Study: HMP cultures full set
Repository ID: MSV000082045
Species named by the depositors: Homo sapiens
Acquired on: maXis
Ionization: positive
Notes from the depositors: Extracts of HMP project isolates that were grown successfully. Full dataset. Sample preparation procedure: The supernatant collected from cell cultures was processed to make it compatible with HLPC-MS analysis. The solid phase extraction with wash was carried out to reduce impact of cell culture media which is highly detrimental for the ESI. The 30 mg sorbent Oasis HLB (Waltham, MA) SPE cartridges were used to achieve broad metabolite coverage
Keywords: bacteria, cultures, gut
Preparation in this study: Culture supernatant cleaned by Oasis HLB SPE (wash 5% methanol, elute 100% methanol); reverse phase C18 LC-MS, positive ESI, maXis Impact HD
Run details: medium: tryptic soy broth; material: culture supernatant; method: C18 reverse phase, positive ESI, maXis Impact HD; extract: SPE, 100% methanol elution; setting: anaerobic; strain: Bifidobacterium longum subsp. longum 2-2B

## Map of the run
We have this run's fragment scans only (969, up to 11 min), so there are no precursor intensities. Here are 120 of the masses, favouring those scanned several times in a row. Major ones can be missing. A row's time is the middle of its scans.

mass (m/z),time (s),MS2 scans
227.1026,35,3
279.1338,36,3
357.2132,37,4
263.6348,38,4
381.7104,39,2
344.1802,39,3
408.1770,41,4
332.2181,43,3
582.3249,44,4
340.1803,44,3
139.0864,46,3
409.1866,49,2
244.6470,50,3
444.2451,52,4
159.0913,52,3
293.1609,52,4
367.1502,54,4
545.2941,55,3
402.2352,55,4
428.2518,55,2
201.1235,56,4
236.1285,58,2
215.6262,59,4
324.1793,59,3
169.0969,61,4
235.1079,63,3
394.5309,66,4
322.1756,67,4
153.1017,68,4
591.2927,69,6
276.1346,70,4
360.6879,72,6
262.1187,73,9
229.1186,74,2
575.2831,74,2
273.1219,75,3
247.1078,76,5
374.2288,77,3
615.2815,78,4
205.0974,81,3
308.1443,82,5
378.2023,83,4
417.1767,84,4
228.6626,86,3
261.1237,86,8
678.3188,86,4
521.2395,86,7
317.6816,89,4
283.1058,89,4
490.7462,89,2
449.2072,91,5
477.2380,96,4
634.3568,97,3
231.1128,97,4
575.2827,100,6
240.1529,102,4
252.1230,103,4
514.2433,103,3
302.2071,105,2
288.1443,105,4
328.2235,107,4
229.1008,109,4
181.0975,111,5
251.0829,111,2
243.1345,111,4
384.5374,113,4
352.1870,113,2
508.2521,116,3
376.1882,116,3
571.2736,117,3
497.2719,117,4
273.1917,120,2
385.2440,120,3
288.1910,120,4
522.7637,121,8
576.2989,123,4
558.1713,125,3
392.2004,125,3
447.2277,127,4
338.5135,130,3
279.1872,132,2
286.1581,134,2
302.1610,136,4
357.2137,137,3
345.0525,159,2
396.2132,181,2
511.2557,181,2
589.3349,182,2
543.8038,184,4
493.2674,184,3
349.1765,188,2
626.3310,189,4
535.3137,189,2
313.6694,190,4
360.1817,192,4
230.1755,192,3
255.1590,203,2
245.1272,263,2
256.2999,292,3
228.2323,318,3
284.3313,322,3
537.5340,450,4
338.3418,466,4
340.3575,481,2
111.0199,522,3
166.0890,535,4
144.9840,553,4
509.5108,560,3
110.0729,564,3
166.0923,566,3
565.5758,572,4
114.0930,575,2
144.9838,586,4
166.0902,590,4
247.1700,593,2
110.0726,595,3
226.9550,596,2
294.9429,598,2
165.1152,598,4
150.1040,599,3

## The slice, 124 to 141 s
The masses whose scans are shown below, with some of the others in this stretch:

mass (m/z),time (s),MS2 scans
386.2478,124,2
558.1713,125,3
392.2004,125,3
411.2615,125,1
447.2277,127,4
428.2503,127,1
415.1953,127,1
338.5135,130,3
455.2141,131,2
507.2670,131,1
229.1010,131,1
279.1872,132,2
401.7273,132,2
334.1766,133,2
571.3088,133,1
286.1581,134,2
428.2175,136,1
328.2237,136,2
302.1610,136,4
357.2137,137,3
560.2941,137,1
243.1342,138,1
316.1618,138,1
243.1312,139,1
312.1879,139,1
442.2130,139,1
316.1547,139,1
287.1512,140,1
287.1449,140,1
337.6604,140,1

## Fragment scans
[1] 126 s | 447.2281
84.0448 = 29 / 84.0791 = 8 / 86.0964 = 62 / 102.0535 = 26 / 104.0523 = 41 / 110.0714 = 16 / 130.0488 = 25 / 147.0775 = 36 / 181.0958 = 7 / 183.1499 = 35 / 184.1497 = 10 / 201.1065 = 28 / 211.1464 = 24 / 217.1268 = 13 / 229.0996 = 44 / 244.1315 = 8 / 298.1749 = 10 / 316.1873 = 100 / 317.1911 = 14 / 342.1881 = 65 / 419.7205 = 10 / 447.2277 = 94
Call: Likely formula C19H34N4O6S ([M+H]+, ion C19H35N4O6S+). Estimated probability 0.96.
Chance of each structure for C19H34N4O6S [M+H]+:
  CSCCC(N)C(=O)N1CCCC1C(=O)NC(CC(C)C)C(=O)NC(CO)C(=O)O (in silico): 0.08
  CCC(C)C(NC(=O)C1CCCN1C(=O)C(N)CCSC)C(=O)NC(CO)C(=O)O (in silico): 0.07
  other: 0.85
Assigned peaks:
  447.2277 C19H35N4O6S+ (precursor)
  342.1881 C17H28NO6+
  298.1749 C14H24N3O4+
  244.1315 C15H18NO2+
  211.1464 C16H19+
  201.1065 C9H17N2OS+
  183.1499 C10H19N2O+
  181.0958 C9H13N2O2+
  147.0775 C8H9N3+•
  130.0488 C5H8NO3+
  110.0714 C5H8N3+
  104.0523 C4H10NS+
  86.0964 C5H12N+
  84.0448 C4H6NO+

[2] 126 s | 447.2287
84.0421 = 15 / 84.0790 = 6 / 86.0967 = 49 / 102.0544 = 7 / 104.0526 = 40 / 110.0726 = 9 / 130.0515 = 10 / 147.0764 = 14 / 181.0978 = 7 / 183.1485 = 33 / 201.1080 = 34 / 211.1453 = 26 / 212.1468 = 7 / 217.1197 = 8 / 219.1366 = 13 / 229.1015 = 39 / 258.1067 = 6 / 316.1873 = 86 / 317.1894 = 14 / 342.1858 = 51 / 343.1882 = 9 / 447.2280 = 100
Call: Likely formula C19H34N4O6S ([M+H]+, ion C19H35N4O6S+). Estimated probability 0.97.
Chance of each structure for C19H34N4O6S [M+H]+:
  CSCCC(N)C(=O)N1CCCC1C(=O)NC(CC(C)C)C(=O)NC(CO)C(=O)O (in silico): 0.08
  CCC(C)C(NC(=O)C1CCCN1C(=O)C(N)CCSC)C(=O)NC(CO)C(=O)O (in silico): 0.07
  other: 0.85
Assigned peaks:
  447.2280 C19H35N4O6S+ (precursor)
  342.1858 C16H28N3O3S+
  258.1067 C10H16N3O5+
  219.1366 C14H19O2+
  183.1485 C10H19N2O+
  181.0978 C9H13N2O2+
  147.0764 C5H11N2O3+
  130.0515 C8H6N2+•
  104.0526 C4H10NS+
  102.0544 C4H8NO2+
  86.0967 C5H12N+

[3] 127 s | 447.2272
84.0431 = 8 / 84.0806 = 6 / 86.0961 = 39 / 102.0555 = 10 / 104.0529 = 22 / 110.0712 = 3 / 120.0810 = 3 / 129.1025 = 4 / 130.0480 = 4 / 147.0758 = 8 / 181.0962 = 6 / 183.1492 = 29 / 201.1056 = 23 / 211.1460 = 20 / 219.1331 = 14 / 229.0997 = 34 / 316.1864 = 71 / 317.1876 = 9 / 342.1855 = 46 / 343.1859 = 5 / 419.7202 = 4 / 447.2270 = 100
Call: Likely formula C19H34N4O6S ([M+H]+, ion C19H35N4O6S+). Estimated probability 0.98.
Chance of each structure for C19H34N4O6S [M+H]+:
  CSCCC(N)C(=O)N1CCCC1C(=O)NC(CC(C)C)C(=O)NC(CO)C(=O)O (in silico): 0.08
  CCC(C)C(NC(=O)C1CCCN1C(=O)C(N)CCSC)C(=O)NC(CO)C(=O)O (in silico): 0.07
  other: 0.85
Assigned peaks:
  447.2270 C19H35N4O6S+ (precursor)
  343.1859 C16H27N2O6+
  342.1855 C16H28N3O3S+
  316.1864 C14H26N3O5+
  219.1331 C9H19N2O4+
  211.1460 C16H19+
  201.1056 C9H17N2OS+
  183.1492 C10H19N2O+
  181.0962 C9H13N2O2+
  147.0758 C5H11N2O3+
  129.1025 C6H13N2O+
  120.0810 C8H10N+
  110.0712 C5H8N3+
  104.0529 C4H10NS+
  102.0555 C4H8NO2+
  86.0961 C5H12N+
  84.0806 C5H10N+

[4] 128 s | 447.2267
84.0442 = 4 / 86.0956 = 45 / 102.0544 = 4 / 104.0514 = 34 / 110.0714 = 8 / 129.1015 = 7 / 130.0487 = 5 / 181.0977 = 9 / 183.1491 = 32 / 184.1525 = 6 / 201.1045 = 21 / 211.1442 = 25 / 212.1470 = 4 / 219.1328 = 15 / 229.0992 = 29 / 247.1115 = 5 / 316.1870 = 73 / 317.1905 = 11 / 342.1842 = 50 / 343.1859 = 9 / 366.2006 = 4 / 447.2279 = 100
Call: Likely formula C19H34N4O6S ([M+H]+, ion C19H35N4O6S+). Estimated probability 0.98.
Chance of each structure for C19H34N4O6S [M+H]+:
  CSCCC(N)C(=O)N1CCCC1C(=O)NC(CC(C)C)C(=O)NC(CO)C(=O)O (in silico): 0.08
  CCC(C)C(NC(=O)C1CCCN1C(=O)C(N)CCSC)C(=O)NC(CO)C(=O)O (in silico): 0.07
  other: 0.85
Assigned peaks:
  366.2006 C18H28N3O5+
  342.1842 C16H28N3O3S+
  316.1870 C14H26N3O5+
  247.1115 C10H19N2O3S+
  219.1328 C9H19N2O4+
  211.1442 C11H19N2O2+
  201.1045 C9H17N2OS+
  183.1491 C10H19N2O+
  181.0977 C9H13N2O2+
  130.0487 C5H8NO3+
  129.1015 C6H13N2O+
  110.0714 C5H8N3+
  104.0514 C4H10NS+
  102.0544 C4H8NO2+
  86.0956 C5H12N+
  84.0442 C4H6NO+

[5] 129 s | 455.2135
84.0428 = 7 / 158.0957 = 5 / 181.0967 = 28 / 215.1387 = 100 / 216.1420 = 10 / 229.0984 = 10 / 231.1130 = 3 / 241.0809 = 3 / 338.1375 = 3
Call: Likely formula C20H30N4O8 ([M+H]+, ion C20H31N4O8+). Estimated probability 0.84.
Chance of each structure for C20H30N4O8 [M+H]+:
  CC(C)C(NC(=O)C1CCCN1C(=O)C(CCC(=O)O)NC(=O)C1CCC(=O)N1)C(=O)O (in silico): 0.21
  other: 0.79
Assigned peaks:
  215.1387 C10H19N2O3+
  181.0967 C9H13N2O2+
  158.0957 C11H12N+

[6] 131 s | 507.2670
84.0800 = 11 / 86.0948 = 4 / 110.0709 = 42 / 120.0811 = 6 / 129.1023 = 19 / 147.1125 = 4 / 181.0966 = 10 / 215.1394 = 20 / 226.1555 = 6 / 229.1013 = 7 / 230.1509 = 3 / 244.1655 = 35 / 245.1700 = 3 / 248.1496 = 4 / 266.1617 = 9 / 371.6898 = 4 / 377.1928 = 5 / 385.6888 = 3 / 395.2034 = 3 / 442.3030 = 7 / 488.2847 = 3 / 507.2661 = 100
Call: Fragments with one fitting formula: 120.0811 C8H10N+, 84.0800 C5H10N+. Formula candidates: C24H40N2NaO8+ 0.12.

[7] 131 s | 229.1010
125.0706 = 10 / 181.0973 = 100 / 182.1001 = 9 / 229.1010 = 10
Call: Tentatively cyclo(methionylpropyl), CSCCC1NC(=O)C2CCCN2C1=O or a related isomer (C10H16N2O2S, [M+H]+). Estimated probability 0.60.
Assigned peaks:
  229.1010 C10H17N2O2S+ (precursor)
  181.0973 C9H13N2O2+
  125.0706 C6H9N2O+

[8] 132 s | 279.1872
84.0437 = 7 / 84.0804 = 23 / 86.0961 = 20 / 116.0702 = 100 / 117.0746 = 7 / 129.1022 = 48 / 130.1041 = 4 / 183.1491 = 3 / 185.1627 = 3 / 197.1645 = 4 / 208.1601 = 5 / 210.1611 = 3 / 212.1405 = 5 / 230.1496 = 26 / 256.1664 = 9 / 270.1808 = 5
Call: Best ion formula, uncertain: C19H23N2+. This scan alone may not settle the call. Some main peaks are unassigned, so the spectrum may be mixed.

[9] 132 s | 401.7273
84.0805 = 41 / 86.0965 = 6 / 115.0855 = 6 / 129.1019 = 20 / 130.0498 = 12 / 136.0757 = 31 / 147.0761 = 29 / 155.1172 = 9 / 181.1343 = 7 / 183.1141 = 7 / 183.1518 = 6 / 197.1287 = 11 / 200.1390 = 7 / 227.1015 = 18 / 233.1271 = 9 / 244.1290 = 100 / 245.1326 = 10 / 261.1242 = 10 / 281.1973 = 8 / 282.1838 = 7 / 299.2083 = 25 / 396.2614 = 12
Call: Fragments with one fitting formula: 130.0498 C5H8NO3+, 115.0855 C5H11N2O+, 86.0965 C5H12N+, 84.0805 C5H10N+.

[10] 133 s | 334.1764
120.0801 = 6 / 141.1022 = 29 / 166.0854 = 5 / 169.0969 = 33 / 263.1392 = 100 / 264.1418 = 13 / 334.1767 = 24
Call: Likely Ala-Pro-Phe, CC(N)C(=O)N1CCCC1C(=O)NC(Cc1ccccc1)C(=O)O or a close isomer (C17H23N3O4, [M+H]+). Estimated probability 0.75.
Assigned peaks:
  334.1767 C17H24N3O4+ (precursor)
  263.1392 C14H19N2O3+
  169.0969 C8H13N2O2+
  166.0854 C9H12NO2+
  141.1022 C7H13N2O+
  120.0801 C8H10N+

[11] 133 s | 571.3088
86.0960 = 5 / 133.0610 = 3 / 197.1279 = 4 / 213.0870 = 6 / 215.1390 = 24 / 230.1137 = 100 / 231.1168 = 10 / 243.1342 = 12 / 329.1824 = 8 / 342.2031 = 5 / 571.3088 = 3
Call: Likely formula C25H42N6O9 ([M+H]+, ion C25H43N6O9+). Estimated probability 0.98.
Chance of each structure for C25H42N6O9 [M+H]+:
  CCC(C)C(NC(=O)C(N)CCC(=O)O)C(=O)NC(C(=O)N1CCCC1C(=O)NC(CC(N)=O)C(=O)O)C(C)C: 0.49
  other: 0.51
Assigned peaks:
  571.3088 C25H43N6O9+ (precursor)
  230.1137 C9H16N3O4+
  215.1390 C10H19N2O3+
  86.0960 C5H12N+

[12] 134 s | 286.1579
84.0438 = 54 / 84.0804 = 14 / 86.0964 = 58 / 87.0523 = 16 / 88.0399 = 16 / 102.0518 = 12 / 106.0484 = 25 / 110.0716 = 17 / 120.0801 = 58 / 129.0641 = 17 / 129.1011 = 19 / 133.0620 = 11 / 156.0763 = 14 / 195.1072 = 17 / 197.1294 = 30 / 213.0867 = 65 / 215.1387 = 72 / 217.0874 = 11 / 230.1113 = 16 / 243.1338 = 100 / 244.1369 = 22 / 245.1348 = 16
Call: Fragments with one fitting formula: 120.0801 C8H10N+, 106.0484 C3H8NO3+, 88.0399 C3H6NO2+, 86.0964 C5H12N+, 84.0804 C5H10N+, 84.0438 C4H6NO+.

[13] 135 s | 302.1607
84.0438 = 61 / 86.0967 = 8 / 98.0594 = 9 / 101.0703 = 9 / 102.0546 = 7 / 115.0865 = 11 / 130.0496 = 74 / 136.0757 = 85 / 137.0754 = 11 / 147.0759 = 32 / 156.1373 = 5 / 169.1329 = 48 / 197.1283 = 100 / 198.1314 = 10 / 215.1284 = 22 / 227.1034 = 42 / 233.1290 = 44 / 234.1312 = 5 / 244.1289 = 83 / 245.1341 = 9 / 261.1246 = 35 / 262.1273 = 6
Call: Fragments with one fitting formula: 130.0496 C5H8NO3+, 115.0865 C5H11N2O+, 102.0546 C4H8NO2+, 101.0703 C4H9N2O+, 86.0967 C5H12N+, 84.0438 C4H6NO+.

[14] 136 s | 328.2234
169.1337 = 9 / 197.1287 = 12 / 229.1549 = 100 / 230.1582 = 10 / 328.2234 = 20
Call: Likely formula C16H29N3O4 ([M+H]+, ion C16H30N3O4+). Estimated probability 0.99.
Chance of each structure for C16H29N3O4 [M+H]+:
  Diprotin B, CC(C)CC(NC(=O)C1CCCN1C(=O)C(N)C(C)C)C(=O)O: 0.50
  CCC(C)C(NC(=O)C1CCCN1C(=O)C(N)C(C)C)C(=O)O: 0.31
  other: 0.19
Assigned peaks:
  328.2234 C16H30N3O4+ (precursor)
  229.1549 C11H21N2O3+
  197.1287 C10H17N2O2+
  169.1337 C9H17N2O+

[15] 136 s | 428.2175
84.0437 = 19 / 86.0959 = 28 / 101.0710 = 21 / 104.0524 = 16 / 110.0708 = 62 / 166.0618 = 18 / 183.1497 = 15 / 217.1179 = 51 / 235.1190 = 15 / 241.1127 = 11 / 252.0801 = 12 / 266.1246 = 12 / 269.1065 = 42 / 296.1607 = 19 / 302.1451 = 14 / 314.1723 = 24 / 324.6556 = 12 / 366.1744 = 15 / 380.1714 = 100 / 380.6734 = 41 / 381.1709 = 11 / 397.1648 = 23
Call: Fragments with one fitting formula: 101.0710 C4H9N2O+, 86.0959 C5H12N+, 84.0437 C4H6NO+.

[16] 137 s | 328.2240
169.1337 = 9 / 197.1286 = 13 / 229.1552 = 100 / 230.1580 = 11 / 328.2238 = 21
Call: Likely formula C16H29N3O4 ([M+H]+, ion C16H30N3O4+). Estimated probability 0.99.
Chance of each structure for C16H29N3O4 [M+H]+:
  Diprotin B, CC(C)CC(NC(=O)C1CCCN1C(=O)C(N)C(C)C)C(=O)O: 0.50
  CCC(C)C(NC(=O)C1CCCN1C(=O)C(N)C(C)C)C(=O)O: 0.31
  other: 0.19
Assigned peaks:
  328.2238 C16H30N3O4+ (precursor)
  229.1552 C11H21N2O3+
  197.1286 C10H17N2O2+
  169.1337 C9H17N2O+

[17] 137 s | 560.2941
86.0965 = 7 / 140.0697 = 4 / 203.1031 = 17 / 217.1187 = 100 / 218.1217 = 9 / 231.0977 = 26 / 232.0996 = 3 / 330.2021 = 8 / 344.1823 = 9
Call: Likely formula C24H41N5O10 ([M+H]+, ion C24H42N5O10+). Estimated probability 0.99.
Chance of each structure for C24H41N5O10 [M+H]+:
  CCC(C)C(NC(=O)C(CCC(=O)O)NC(=O)C(N)C(C)O)C(=O)N1CCCC1C(=O)NC(C(=O)O)C(C)O (in silico): 0.12
  CC(C)CC(NC(=O)C(CCC(=O)O)NC(=O)C(N)C(C)O)C(=O)N1CCCC1C(=O)NC(C(=O)O)C(C)O (in silico): 0.07
  other: 0.81
Assigned peaks:
  344.1823 C15H26N3O6+
  330.2021 C15H28N3O5+
  231.0977 C9H15N2O5+
  217.1187 C9H17N2O4+
  203.1031 C8H15N2O4+
  86.0965 C5H12N+

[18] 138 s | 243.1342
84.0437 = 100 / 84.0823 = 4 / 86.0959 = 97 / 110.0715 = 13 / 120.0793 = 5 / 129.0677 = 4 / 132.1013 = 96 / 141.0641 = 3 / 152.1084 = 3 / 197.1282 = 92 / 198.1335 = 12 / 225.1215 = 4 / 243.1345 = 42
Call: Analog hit: Pyroglutamylvaline | CC(C)C(NC(=O)C1CCC(=O)N1)C(=O)O | [M+H]+ | delta +14.0157 | +CH2. That gives C11H18N2O4 ([M+H]+). Likely change: one more CH2 (methylated form or homolog). The formula is firmer than the structure.
Assigned peaks:
  243.1345 C11H19N2O4+ (precursor)
  225.1215 C11H17N2O3+
  197.1282 C10H17N2O2+
  132.1013 C6H14NO2+
  86.0959 C5H12N+
  84.0437 C4H6NO+

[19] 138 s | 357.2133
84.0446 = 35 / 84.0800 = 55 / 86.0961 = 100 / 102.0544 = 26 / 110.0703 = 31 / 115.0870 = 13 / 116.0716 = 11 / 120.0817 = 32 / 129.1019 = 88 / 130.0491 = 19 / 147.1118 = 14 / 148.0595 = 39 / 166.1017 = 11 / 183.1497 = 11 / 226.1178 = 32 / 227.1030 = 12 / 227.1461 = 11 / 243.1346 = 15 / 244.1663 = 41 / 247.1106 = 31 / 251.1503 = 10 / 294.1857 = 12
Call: Best ion formula, uncertain: C16H29N4O5+. Estimated probability 0.84.
Assigned peaks:
  251.1503 C12H19N4O2+
  243.1346 C11H19N2O4+
  227.1030 C10H15N2O4+
  226.1178 C10H16N3O3+
  183.1497 C10H19N2O+
  148.0595 C5H10NO4+
  147.1118 C6H15N2O2+
  130.0491 C5H8NO3+
  129.1019 C6H13N2O+
  115.0870 C5H11N2O+
  110.0703 C5H8N3+
  102.0544 C4H8NO2+
  86.0961 C5H12N+
  84.0800 C5H10N+
  84.0446 C4H6NO+

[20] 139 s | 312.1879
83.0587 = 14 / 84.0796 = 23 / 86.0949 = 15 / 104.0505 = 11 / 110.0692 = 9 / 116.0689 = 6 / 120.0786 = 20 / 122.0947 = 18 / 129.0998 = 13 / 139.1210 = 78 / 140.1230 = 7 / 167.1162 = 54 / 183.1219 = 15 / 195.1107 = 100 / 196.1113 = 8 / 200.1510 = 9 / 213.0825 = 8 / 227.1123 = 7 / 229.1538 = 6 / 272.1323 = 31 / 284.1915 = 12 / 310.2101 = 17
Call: Neutral losses: CO to 284.1915. Fragments with one fitting formula: 86.0949 C5H12N+, 84.0796 C5H10N+.

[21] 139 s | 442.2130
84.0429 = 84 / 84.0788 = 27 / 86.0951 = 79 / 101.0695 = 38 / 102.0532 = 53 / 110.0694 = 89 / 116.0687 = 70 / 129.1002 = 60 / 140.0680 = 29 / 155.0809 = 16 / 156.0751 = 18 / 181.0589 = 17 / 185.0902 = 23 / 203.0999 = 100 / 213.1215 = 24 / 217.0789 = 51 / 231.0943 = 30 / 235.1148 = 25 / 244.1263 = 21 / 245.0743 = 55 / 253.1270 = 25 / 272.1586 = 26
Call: Fragments with one fitting formula: 101.0695 C4H9N2O+, 86.0951 C5H12N+.

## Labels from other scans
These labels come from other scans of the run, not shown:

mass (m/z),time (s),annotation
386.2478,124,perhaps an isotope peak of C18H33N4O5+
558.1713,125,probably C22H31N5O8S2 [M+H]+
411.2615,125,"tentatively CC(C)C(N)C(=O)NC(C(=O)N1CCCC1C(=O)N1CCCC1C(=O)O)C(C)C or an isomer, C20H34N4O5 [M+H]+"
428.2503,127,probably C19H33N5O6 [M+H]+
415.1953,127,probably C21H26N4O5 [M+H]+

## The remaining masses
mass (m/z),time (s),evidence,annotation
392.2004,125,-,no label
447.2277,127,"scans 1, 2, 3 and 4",probably C19H34N4O6S [M+H]+
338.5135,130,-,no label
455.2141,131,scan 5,probably C20H30N4O8 [M+H]+
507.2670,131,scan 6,no label
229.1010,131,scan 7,"tentatively cyclo(methionylpropyl) or an isomer, C10H16N2O2S [M+H]+"
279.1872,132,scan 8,tentatively C19H23N2+ (the spectrum may be mixed)
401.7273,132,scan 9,no label
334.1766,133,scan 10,"likely Ala-Pro-Phe or an isomer, C17H23N3O4 [M+H]+"
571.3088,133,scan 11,probably C25H42N6O9 [M+H]+
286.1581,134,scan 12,no label
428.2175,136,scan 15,no label
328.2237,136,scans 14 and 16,probably C16H29N3O4 [M+H]+
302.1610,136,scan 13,no label
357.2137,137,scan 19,tentatively C16H29N4O5+
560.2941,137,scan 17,probably C24H41N5O10 [M+H]+
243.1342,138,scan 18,probably C11H18N2O4 [M+H]+
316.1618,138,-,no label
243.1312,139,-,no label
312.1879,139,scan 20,no label
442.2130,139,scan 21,no label
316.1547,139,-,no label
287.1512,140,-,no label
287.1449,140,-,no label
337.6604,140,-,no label